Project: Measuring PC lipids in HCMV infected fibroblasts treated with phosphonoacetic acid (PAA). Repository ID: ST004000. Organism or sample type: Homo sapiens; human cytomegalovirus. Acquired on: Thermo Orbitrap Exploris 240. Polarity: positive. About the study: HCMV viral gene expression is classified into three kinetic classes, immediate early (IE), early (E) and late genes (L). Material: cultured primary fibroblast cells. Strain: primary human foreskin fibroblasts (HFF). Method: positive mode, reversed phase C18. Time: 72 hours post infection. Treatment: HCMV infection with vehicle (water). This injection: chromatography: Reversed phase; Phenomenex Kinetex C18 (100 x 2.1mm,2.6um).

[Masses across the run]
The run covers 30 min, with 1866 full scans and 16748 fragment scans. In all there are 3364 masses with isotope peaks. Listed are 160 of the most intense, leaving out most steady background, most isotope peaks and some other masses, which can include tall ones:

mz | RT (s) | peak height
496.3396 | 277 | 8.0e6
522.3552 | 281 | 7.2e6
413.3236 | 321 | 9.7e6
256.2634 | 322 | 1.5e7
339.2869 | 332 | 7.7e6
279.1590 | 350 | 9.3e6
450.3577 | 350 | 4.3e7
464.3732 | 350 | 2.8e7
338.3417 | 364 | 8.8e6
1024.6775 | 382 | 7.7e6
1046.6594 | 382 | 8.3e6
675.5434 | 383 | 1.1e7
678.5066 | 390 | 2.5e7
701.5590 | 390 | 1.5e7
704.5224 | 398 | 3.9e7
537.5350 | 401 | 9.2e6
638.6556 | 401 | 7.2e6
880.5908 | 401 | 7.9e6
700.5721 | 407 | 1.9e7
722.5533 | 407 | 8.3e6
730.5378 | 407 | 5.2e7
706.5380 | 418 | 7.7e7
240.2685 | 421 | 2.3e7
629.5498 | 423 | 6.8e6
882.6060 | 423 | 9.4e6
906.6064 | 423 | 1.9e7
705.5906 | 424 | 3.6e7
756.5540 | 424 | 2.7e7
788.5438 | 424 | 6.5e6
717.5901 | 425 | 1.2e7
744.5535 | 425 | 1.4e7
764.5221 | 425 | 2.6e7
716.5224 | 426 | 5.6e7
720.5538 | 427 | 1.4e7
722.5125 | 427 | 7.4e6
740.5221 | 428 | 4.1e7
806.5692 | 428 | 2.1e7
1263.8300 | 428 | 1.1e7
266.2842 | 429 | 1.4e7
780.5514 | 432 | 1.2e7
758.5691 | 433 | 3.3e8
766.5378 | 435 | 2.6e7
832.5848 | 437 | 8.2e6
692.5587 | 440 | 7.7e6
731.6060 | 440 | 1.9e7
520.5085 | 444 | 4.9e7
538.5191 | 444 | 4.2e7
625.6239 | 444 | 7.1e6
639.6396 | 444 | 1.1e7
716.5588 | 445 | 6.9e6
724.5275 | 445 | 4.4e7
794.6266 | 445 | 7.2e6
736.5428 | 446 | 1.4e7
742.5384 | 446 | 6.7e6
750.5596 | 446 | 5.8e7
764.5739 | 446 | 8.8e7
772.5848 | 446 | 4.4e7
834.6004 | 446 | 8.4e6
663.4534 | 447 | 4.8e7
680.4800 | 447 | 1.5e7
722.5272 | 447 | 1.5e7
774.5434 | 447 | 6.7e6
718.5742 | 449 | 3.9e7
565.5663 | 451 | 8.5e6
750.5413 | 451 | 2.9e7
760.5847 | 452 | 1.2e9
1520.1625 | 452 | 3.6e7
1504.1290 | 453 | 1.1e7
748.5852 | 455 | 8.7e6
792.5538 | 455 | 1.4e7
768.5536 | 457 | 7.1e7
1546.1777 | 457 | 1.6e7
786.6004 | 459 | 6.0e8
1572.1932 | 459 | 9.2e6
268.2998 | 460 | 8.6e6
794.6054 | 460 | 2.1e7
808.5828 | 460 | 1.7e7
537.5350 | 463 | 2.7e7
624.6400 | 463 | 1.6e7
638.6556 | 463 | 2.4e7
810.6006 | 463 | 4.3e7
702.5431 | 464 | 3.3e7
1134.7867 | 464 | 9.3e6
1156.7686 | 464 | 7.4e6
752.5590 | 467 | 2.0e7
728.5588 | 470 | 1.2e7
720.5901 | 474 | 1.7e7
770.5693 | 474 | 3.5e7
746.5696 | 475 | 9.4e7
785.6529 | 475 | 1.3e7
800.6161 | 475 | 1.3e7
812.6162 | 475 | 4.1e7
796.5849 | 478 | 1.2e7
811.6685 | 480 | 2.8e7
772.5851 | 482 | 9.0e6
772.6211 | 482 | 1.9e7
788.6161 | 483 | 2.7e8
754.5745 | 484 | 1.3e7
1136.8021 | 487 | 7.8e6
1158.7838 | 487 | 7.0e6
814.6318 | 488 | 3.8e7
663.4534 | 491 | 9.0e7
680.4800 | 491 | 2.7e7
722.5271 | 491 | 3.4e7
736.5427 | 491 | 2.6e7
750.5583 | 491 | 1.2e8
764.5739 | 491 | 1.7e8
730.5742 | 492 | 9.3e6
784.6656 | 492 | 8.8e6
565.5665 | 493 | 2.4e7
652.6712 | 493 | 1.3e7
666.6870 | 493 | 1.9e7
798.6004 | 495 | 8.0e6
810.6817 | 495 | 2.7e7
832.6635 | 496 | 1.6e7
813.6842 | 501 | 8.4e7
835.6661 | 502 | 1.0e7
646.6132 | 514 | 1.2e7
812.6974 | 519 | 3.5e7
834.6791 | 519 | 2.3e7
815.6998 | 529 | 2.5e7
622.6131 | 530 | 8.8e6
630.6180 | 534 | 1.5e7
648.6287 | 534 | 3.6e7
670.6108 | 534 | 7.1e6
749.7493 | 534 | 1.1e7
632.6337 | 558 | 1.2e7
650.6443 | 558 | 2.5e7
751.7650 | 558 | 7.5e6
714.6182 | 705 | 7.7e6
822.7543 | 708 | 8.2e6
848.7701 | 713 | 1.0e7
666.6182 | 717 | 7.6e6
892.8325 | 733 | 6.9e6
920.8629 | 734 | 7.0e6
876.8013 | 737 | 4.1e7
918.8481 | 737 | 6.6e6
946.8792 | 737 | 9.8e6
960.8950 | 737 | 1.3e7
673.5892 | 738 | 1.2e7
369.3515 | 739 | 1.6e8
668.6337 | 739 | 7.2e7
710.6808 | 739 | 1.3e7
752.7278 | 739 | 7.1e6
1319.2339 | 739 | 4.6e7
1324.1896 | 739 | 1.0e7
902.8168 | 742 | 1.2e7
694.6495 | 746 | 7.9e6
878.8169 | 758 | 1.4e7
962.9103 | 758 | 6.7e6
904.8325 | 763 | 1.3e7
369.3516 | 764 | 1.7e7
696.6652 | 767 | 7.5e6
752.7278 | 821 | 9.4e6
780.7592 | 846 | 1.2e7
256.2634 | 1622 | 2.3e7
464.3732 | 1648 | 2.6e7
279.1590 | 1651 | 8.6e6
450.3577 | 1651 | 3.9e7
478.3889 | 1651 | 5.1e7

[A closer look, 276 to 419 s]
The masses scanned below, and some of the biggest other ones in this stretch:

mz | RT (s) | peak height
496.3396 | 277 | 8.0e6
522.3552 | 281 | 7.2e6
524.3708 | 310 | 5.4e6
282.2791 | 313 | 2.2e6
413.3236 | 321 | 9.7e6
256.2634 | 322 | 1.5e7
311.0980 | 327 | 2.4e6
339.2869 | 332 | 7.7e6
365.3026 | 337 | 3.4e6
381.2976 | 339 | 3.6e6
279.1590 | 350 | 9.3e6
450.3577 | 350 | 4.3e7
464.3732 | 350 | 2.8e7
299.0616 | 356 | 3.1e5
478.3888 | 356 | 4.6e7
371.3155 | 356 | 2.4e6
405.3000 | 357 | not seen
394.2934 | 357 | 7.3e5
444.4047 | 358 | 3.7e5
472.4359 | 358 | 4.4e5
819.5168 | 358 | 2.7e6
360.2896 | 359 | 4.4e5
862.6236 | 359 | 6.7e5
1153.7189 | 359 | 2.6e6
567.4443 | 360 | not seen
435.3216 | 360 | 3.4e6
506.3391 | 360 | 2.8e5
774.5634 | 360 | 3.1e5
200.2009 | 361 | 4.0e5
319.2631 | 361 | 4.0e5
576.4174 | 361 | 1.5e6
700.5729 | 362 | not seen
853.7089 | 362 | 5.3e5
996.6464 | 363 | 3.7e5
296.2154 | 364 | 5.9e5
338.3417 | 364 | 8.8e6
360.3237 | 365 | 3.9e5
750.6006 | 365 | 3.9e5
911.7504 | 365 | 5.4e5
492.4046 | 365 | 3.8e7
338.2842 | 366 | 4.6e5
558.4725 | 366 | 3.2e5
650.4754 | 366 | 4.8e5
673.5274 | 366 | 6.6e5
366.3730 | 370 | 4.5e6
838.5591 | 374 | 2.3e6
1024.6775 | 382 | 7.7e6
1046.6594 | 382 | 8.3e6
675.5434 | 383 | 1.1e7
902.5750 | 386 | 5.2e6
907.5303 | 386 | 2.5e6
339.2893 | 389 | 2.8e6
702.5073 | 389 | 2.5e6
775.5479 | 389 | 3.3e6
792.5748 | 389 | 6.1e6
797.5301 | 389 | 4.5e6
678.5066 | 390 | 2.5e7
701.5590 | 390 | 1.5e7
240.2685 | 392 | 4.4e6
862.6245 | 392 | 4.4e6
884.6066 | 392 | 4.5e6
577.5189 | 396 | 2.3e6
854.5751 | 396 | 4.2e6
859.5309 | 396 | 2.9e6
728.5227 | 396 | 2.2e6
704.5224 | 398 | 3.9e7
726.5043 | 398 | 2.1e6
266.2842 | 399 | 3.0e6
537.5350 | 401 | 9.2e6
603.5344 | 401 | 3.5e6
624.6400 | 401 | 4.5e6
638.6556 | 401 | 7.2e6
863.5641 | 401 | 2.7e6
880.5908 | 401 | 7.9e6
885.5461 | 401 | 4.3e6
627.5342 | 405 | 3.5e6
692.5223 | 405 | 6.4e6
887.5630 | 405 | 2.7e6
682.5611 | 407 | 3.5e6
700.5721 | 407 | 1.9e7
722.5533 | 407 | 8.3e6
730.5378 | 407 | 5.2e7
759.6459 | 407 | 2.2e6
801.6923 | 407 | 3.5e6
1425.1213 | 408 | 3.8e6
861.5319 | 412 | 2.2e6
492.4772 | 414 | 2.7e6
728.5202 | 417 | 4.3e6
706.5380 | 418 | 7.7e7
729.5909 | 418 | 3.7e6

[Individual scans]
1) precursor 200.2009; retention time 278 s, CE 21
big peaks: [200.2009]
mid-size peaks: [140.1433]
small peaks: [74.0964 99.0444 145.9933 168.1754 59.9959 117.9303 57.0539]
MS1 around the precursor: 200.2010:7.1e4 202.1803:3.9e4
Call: Composition C12H26NO+; not identified further. Confidence 1.00.
Annotated peaks: m/z 74.0964 C4H12N+; m/z 140.1433 C9H18N+ loss of C3H8O; m/z 200.2009 precursor

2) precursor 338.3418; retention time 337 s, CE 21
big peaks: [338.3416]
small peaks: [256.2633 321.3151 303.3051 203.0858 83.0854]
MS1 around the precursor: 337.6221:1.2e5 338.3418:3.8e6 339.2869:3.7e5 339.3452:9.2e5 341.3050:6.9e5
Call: Composition C22H44NO+; not identified further. Confidence 0.99.
Annotated peaks: m/z 83.0854 C6H11+; m/z 256.2633 C16H34NO+ loss of C6H10; m/z 303.3051 C22H39+ loss of H2O + NH3; m/z 321.3151 C22H41O+ loss of NH3; m/z 338.3416 precursor

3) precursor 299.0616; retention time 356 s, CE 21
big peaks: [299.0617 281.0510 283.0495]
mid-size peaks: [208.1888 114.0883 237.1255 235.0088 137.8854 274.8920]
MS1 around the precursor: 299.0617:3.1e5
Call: Ion formula probably C9H15O11+. Possibly formed in the source.

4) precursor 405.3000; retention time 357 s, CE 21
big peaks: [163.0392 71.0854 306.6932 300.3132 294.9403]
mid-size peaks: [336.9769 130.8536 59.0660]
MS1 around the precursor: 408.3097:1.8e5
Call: Ion formula probably C25H41O4+.

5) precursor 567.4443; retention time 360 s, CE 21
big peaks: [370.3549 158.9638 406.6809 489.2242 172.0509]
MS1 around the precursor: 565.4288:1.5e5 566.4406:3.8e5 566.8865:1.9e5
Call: Ion formula probably C33H60NO6+. What was isolated is the M+1 isotope of that ion.

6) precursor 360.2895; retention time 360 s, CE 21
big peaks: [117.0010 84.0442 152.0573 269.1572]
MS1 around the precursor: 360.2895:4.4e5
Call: Composition C23H38NO2+; not identified further. This ion alone may not settle the call.

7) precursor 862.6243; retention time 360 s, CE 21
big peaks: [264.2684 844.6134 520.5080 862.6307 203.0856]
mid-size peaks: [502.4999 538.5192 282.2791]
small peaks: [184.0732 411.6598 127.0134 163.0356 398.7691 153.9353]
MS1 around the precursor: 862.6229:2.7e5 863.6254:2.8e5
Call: [M+H]+ of C46H87NO13. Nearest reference: Hex2Cer 18:1;O2/16:0; the fit is partial. Double-bond positions are not determined. (dihexosylceramide).
Annotated peaks: m/z 264.2684 C18H34N+; m/z 282.2791 C18H36NO+; m/z 520.5080 C34H66NO2+; m/z 538.5192 C34H68NO3+; m/z 844.6134 C46H86NO12+ loss of H2O; m/z 862.6307 precursor

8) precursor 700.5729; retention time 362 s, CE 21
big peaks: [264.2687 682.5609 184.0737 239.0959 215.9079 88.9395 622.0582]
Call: hexosylceramide; HexCer 18:1;O2/16:0; C40H77NO8; [M+H]+.
Annotated peaks: m/z 264.2687 C18H34N+; m/z 682.5609 C40H76NO7+ loss of H2O

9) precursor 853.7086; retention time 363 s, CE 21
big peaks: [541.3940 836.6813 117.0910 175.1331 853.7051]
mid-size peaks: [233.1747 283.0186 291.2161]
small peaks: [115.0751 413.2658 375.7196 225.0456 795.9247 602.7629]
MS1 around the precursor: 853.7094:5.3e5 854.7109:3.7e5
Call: Precursor loses NH3 to 836.6813.

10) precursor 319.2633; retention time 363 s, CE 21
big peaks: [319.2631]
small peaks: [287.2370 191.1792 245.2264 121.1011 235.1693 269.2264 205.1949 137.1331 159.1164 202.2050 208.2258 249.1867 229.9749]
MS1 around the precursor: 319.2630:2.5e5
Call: C21H35O2+; most likely C21H34O2 as [M+H]+. No structure assigned. Confidence 0.90.
Annotated peaks: m/z 121.1011 C9H13+; m/z 137.1331 C10H17+; m/z 159.1164 C12H15+; m/z 191.1792 C14H23+; m/z 205.1949 C15H25+; m/z 235.1693 C15H23O2+ loss of C6H12; m/z 245.2264 C18H29+ loss of C3H6O2; m/z 269.2264 C20H29+; m/z 287.2370 C20H31O+ loss of CH4O; m/z 319.2631 precursor

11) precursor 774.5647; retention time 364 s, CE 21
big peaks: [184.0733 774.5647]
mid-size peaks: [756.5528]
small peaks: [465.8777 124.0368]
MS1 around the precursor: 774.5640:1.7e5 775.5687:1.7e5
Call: Likely the lipid PC 34:2;O (C42H80NO9P, [M+H]+). Confidence 0.82.
Annotated peaks: m/z 184.0733 C5H15NO4P+; m/z 756.5528 C42H79NO8P+ loss of H2O; m/z 774.5647 precursor

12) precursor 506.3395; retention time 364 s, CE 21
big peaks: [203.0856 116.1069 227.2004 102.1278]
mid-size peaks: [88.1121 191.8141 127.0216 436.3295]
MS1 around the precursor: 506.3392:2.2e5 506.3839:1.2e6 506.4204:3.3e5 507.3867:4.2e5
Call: Composition C29H49NO4P+; not identified further. This ion alone may not settle the call. Confidence 0.91.
Annotated peaks: m/z 203.0856 C16H11+

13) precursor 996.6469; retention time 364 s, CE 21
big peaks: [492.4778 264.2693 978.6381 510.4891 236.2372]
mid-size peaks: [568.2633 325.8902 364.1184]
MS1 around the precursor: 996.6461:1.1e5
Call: C50H94NO18+; most likely C50H93NO18 as [M+H]+. No structure assigned. Confidence 0.82. Likely class: Sphingolipids.
Structure candidates for C50H93NO18 [M+H]+, most likely first: Gb3Cer d18:0/14:1, CCCCC=CCCCCCCCC(=O)NC(COC1OC(CO)C(OC2OC(CO)C(OC3OC(CO)C(O)C(O)C3O)C(O)C2O)C(O)C1O)C(O)CCCCCCCCCCCCCCC (20%); CCCCCCCCCCCCCC=CC(O)C(COC1OC(CO)C(OC2OC(CO)C(OC3OC(CO)C(O)C(O)C3O)C(O)C2O)C(O)C1O)NC(=O)CCCCCCCCCCCCC (11%); iGb3Cer d18:1/14:0, CCCCCCCCCCCCCC=CC(O)C(COC1OC(CO)C(OC2OC(CO)C(O)C(OC3OC(CO)C(O)C(O)C3O)C2O)C(O)C1O)NC(=O)CCCCCCCCCCCCC (8%); other (61%)
Annotated peaks: m/z 236.2372 C16H30N+; m/z 264.2693 C18H34N+; m/z 364.1184 C21H18NO5+; m/z 492.4778 C32H62NO2+; m/z 510.4891 C32H64NO3+; m/z 978.6381 C50H92NO17+ loss of H2O

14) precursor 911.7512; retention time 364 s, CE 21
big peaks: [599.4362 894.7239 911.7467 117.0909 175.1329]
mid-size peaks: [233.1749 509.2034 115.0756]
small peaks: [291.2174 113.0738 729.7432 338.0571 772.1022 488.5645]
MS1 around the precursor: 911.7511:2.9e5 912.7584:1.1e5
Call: Precursor loses NH3 to 894.7239.

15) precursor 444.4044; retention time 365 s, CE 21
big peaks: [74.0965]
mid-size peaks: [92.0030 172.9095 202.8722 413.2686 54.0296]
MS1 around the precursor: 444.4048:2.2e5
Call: Formula candidates: C26H54NO4+, score 0.10.

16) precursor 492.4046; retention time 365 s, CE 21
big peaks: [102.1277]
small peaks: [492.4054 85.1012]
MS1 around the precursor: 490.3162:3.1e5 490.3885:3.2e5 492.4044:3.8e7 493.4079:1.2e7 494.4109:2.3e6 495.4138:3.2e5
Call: Tentatively CCCCCCNC(=O)CCC(C)C1CCC2C3C(O)CC4CC(O)CCC4(C)C3CC(O)C12C (C30H53NO4, [M+H]+). Confidence 0.51.
Structure candidates for C30H53NO4 [M+H]+, most likely first: CCCCCCNC(=O)CCC(C)C1CCC2C3C(O)CC4CC(O)CCC4(C)C3CC(O)C12C (51%); CCCCCCNC(=O)CCC(C)C1CCC2C3C(O)C(O)C4CC(O)CCC4(C)C3CCC12C (in silico) (4%); other (45%)
Annotated peaks: m/z 85.1012 C6H13+; m/z 102.1277 C6H16N+; m/z 492.4054 precursor

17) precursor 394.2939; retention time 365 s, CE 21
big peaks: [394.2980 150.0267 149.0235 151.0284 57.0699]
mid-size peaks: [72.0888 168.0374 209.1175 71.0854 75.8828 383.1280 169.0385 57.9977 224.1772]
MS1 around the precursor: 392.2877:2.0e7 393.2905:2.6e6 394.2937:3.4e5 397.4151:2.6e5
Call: No annotation.

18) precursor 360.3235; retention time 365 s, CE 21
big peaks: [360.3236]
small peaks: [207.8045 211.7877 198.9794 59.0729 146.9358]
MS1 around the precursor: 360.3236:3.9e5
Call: Composition C22H43NNaO+; not identified further. This ion alone may not settle the call.

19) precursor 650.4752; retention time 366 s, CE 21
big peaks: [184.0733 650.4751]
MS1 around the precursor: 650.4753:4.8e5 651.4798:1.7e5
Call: C34H69NO8P+; most likely C34H68NO8P as [M+H]+. No structure assigned. Confidence 0.81. Likely class: Glycerophospholipids.
Annotated peaks: m/z 184.0733 C5H15NO4P+; m/z 650.4751 precursor

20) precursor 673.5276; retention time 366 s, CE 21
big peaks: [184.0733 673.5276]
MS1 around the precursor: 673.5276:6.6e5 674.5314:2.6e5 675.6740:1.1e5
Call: C37H74N2O6P+; most likely C37H73N2O6P as [M+H]+. No structure assigned. Confidence 0.78. Likely class: Sphingolipids.
Annotated peaks: m/z 184.0733 C5H15NO4P+; m/z 673.5276 precursor

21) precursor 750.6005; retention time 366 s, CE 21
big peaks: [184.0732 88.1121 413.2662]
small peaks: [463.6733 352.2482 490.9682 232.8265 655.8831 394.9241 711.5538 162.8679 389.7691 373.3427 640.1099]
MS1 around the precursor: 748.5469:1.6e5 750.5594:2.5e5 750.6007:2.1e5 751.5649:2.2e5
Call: Formula candidates: C41H85NO8P+, score 0.50. The first would be C41H84NO8P as [M+H]+. If C41H85NO8P+: fragment formulas: 413.2662 C19H42O7P+, 352.2482 C20H34NO4+, 184.0732 C5H15NO4P+, 88.1121 C5H14N+. The spectrum may be mixed.

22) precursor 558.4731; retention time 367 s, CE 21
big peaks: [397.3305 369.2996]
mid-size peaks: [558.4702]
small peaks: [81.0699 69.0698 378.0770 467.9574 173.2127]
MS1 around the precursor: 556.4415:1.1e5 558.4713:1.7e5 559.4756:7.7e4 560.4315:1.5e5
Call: Ion formula probably C32H64NO6+.
Annotated peaks: m/z 69.0698 C5H9+; m/z 81.0699 C6H9+; m/z 369.2996 C22H41O4+; m/z 397.3305 C24H45O4+; m/z 558.4702 precursor

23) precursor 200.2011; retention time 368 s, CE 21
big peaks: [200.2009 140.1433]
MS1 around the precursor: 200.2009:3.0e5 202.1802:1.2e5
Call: C12H26NO+; most likely C12H25NO as [M+H]+. No structure assigned. Confidence 0.78.
Annotated peaks: m/z 140.1433 C9H18N+ loss of C3H8O; m/z 200.2009 precursor

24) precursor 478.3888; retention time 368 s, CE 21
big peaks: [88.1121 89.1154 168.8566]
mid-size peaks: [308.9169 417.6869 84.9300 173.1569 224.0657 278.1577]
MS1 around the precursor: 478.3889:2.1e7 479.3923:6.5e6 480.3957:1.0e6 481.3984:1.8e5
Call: Ion formula probably C29H52NO4+. Much of the strong signal is not assigned to this ion.

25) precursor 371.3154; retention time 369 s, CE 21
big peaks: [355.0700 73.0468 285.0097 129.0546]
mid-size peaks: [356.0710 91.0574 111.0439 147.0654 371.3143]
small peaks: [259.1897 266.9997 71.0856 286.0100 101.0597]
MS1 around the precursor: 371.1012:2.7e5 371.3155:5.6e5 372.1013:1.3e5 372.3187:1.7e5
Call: Composition C22H43O4+; not identified further. Much of the strong signal is not assigned to this ion.

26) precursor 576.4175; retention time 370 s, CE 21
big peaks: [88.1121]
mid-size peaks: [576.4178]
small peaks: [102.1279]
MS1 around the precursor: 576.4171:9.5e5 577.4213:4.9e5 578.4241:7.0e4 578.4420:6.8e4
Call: Formula candidates: C34H59NO4P+, score 0.40.

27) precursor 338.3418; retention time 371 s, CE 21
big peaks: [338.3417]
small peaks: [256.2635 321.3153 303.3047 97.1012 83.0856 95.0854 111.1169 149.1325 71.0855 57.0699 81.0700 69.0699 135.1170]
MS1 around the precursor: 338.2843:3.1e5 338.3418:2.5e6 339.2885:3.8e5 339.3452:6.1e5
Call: C22H44NO+; most likely C22H43NO as [M+H]+. No structure assigned. Confidence 0.90.
Annotated peaks: m/z 57.0699 C4H9+; m/z 69.0699 C5H9+; m/z 71.0855 C5H11+; m/z 81.0700 C6H9+; m/z 83.0856 C6H11+; m/z 95.0854 C7H11+; m/z 97.1012 C7H13+; m/z 111.1169 C8H15+; m/z 135.1170 C10H15+; m/z 149.1325 C11H17+; m/z 256.2635 C16H34NO+ loss of C6H10; m/z 303.3047 C22H39+ loss of H2O + NH3; m/z 321.3153 C22H41O+ loss of NH3; m/z 338.3417 precursor

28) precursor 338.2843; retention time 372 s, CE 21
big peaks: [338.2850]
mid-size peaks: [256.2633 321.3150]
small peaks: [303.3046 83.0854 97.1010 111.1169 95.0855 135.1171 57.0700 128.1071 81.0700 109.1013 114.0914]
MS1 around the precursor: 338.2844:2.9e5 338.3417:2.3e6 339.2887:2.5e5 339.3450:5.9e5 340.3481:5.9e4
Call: No confident match or formula. The spectrum may be mixed.

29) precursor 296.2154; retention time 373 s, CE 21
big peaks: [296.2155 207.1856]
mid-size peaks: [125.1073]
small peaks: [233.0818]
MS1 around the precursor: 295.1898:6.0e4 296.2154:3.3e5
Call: Formula candidates: C16H30N3S+, score 0.80. The first would be C16H29N3S as [M+H]+. If C16H30N3S+: peaks explained: 207.1856 C13H23N2+, 125.1073 C7H13N2+.

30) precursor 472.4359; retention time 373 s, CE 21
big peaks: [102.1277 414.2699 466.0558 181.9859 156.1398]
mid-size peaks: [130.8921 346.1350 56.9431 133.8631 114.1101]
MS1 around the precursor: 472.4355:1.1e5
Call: Ion formula probably C28H58NO4+. Much of the strong signal is not assigned to this ion.

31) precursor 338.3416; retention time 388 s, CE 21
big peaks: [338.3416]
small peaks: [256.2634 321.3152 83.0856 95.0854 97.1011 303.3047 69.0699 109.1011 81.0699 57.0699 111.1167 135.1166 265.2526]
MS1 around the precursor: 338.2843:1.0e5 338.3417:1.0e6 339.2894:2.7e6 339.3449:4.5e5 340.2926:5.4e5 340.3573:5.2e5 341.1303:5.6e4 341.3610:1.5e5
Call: Composition C22H44NO+; not identified further. Confidence 1.00.
Annotated peaks: m/z 57.0699 C4H9+; m/z 69.0699 C5H9+; m/z 81.0699 C6H9+; m/z 83.0856 C6H11+; m/z 95.0854 C7H11+; m/z 97.1011 C7H13+; m/z 109.1011 C8H13+; m/z 111.1167 C8H15+; m/z 135.1166 C10H15+; m/z 256.2634 C16H34NO+ loss of C6H10; m/z 265.2526 C18H33O+ loss of C4H11N; m/z 303.3047 C22H39+ loss of H2O + NH3; m/z 321.3152 C22H41O+ loss of NH3; m/z 338.3416 precursor

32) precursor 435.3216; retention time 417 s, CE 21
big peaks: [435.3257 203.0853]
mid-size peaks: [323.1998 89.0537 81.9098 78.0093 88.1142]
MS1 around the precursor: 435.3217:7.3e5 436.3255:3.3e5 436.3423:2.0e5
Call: Formula candidates: C25H43N2O4+, score 0.12.

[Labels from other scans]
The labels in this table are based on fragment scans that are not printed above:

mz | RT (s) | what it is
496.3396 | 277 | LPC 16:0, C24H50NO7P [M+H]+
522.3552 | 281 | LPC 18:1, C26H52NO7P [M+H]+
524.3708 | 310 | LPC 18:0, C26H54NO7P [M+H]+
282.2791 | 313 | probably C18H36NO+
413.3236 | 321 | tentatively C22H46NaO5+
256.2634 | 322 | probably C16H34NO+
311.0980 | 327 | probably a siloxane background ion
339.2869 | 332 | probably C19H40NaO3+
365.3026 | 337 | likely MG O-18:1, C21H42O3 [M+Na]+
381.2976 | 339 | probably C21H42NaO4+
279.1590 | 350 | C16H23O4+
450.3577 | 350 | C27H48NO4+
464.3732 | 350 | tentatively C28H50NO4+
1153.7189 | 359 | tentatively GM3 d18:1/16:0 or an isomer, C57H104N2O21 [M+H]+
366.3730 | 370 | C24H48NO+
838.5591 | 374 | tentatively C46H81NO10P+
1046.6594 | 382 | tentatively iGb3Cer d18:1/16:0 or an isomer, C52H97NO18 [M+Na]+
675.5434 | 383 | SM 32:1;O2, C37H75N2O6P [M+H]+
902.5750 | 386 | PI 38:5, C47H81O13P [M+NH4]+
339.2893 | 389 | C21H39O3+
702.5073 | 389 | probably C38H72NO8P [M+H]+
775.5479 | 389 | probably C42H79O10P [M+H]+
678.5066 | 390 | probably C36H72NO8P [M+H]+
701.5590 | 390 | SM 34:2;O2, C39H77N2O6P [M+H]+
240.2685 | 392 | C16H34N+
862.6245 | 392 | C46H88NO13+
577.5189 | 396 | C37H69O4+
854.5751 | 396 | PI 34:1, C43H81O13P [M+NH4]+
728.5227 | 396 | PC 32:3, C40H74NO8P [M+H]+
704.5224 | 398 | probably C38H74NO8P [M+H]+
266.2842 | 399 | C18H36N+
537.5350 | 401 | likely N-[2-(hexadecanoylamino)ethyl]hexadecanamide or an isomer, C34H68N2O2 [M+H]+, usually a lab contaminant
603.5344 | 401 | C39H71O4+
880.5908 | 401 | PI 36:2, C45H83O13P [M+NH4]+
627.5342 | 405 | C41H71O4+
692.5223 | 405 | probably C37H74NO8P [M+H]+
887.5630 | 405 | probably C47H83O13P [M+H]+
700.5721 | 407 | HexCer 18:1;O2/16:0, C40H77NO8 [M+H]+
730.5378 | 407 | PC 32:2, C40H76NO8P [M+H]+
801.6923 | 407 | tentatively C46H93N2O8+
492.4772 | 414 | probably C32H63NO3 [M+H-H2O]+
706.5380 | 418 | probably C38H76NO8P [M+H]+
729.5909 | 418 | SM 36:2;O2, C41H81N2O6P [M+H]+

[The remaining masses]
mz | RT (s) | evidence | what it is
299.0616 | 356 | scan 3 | tentatively C9H15O11+
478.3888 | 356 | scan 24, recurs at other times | tentatively C29H52NO4+ (the spectrum may be mixed) (perhaps background, or a peak's tail)
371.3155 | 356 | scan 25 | probably C22H43O4+ (the spectrum may be mixed)
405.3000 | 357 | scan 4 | tentatively C25H41O4+ (not in the survey scan, so doubtful)
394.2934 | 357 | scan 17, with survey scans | probably an isotope peak of 391.2842
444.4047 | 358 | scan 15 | no label
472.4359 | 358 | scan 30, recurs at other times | tentatively C28H58NO4+ (the spectrum may be mixed) (perhaps background, or a peak's tail)
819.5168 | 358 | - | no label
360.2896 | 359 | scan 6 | probably C23H38NO2+
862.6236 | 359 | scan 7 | tentatively Hex2Cer 18:1;O2/16:0 or an isomer, C46H87NO13 [M+H]+
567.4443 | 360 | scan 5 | perhaps an isotope peak of C33H60NO6+ (not in the survey scan, so doubtful)
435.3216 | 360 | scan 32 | no label
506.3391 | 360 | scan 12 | probably C29H49NO4P+
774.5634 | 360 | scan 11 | likely PC 34:2;O, C42H80NO9P [M+H]+
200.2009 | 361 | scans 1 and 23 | probably C12H25NO [M+H]+
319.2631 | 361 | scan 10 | probably C21H34O2 [M+H]+
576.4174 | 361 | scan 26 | no label
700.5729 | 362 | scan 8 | HexCer 18:1;O2/16:0, C40H77NO8 [M+H]+ (not in the survey scan, so doubtful)
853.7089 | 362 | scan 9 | no label
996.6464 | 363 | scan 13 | probably C50H93NO18 [M+H]+
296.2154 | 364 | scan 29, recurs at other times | no label (perhaps background, or a peak's tail)
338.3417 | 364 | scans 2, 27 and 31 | probably C22H43NO [M+H]+
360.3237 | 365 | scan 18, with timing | probably [M+Na]+ of the molecule that gives 338.3417 (C22H43NO)
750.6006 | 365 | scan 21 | no label
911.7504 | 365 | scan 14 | no label
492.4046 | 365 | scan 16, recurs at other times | tentatively CCCCCCNC(=O)CCC(C)C1CCC2C3C(O)CC4CC(O)CCC4(C)C3CC(O)C12C, C30H53NO4 [M+H]+ (perhaps background, or a peak's tail)
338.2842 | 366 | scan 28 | no label
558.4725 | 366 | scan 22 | tentatively C32H64NO6+
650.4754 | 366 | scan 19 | probably C34H68NO8P [M+H]+
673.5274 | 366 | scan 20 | probably C37H73N2O6P [M+H]+
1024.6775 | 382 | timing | probably [M+H]+ of the molecule that gives 1046.6594 (tentatively iGb3Cer d18:1/16:0 or an isomer)
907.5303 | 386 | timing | probably [M+Na]+ of the molecule that gives 902.5750 (PI 38:5)
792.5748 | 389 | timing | probably [M+NH4]+ of the molecule that gives 775.5479 (C42H79O10P)
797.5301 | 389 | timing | probably [M+Na]+ of the molecule that gives 775.5479 (C42H79O10P)
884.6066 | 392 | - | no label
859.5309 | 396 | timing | probably [M+Na]+ of the molecule that gives 854.5751 (PI 34:1)
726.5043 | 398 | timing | probably [M+Na]+ of the molecule that gives 704.5224 (C38H74NO8P)
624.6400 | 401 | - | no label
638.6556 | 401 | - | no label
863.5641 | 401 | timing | probably [M+H]+ of the molecule that gives 880.5908 (PI 36:2)
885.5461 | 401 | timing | probably [M+Na]+ of the molecule that gives 880.5908 (PI 36:2)
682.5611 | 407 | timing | probably [M+H-H2O]+ of the molecule that gives 700.5721 (HexCer 18:1;O2/16:0)
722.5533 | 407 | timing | probably [M+Na]+ of the molecule that gives 700.5721 (HexCer 18:1;O2/16:0)
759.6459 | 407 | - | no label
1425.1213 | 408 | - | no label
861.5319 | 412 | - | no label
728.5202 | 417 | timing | probably [M+Na]+ of the molecule that gives 706.5380 (C38H76NO8P)

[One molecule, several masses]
- At 364 s, 2 masses probably come from one molecule, C22H43NO: 338.3417 [M+H]+ and 360.3237 [M+Na]+.
- At 382 s, 2 masses probably come from one molecule, tentatively iGb3Cer d18:1/16:0 or an isomer (C52H97NO18): 1046.6594 [M+Na]+ and 1024.6775 [M+H]+.
- At 386 s, 2 masses probably come from one molecule, PI 38:5 (C47H81O13P): 902.5750 [M+NH4]+ and 907.5303 [M+Na]+.
- At 389 s, 3 masses probably come from one molecule, C42H79O10P: 775.5479 [M+H]+, 797.5301 [M+Na]+ and 792.5748 [M+NH4]+.
- At 396 s, 2 masses probably come from one molecule, PI 34:1 (C43H81O13P): 854.5751 [M+NH4]+ and 859.5309 [M+Na]+.
- At 398 s, 2 masses probably come from one molecule, C38H74NO8P: 704.5224 [M+H]+ and 726.5043 [M+Na]+.
- At 401 s, 3 masses probably come from one molecule, PI 36:2 (C45H83O13P): 880.5908 [M+NH4]+, 863.5641 [M+H]+ and 885.5461 [M+Na]+.
- At 407 s, 3 masses probably come from one molecule, HexCer 18:1;O2/16:0 (C40H77NO8): 700.5721 [M+H]+, 722.5533 [M+Na]+ and 682.5611 [M+H-H2O]+.
- At 418 s, 2 masses probably come from one molecule, C38H76NO8P: 706.5380 [M+H]+ and 728.5202 [M+Na]+.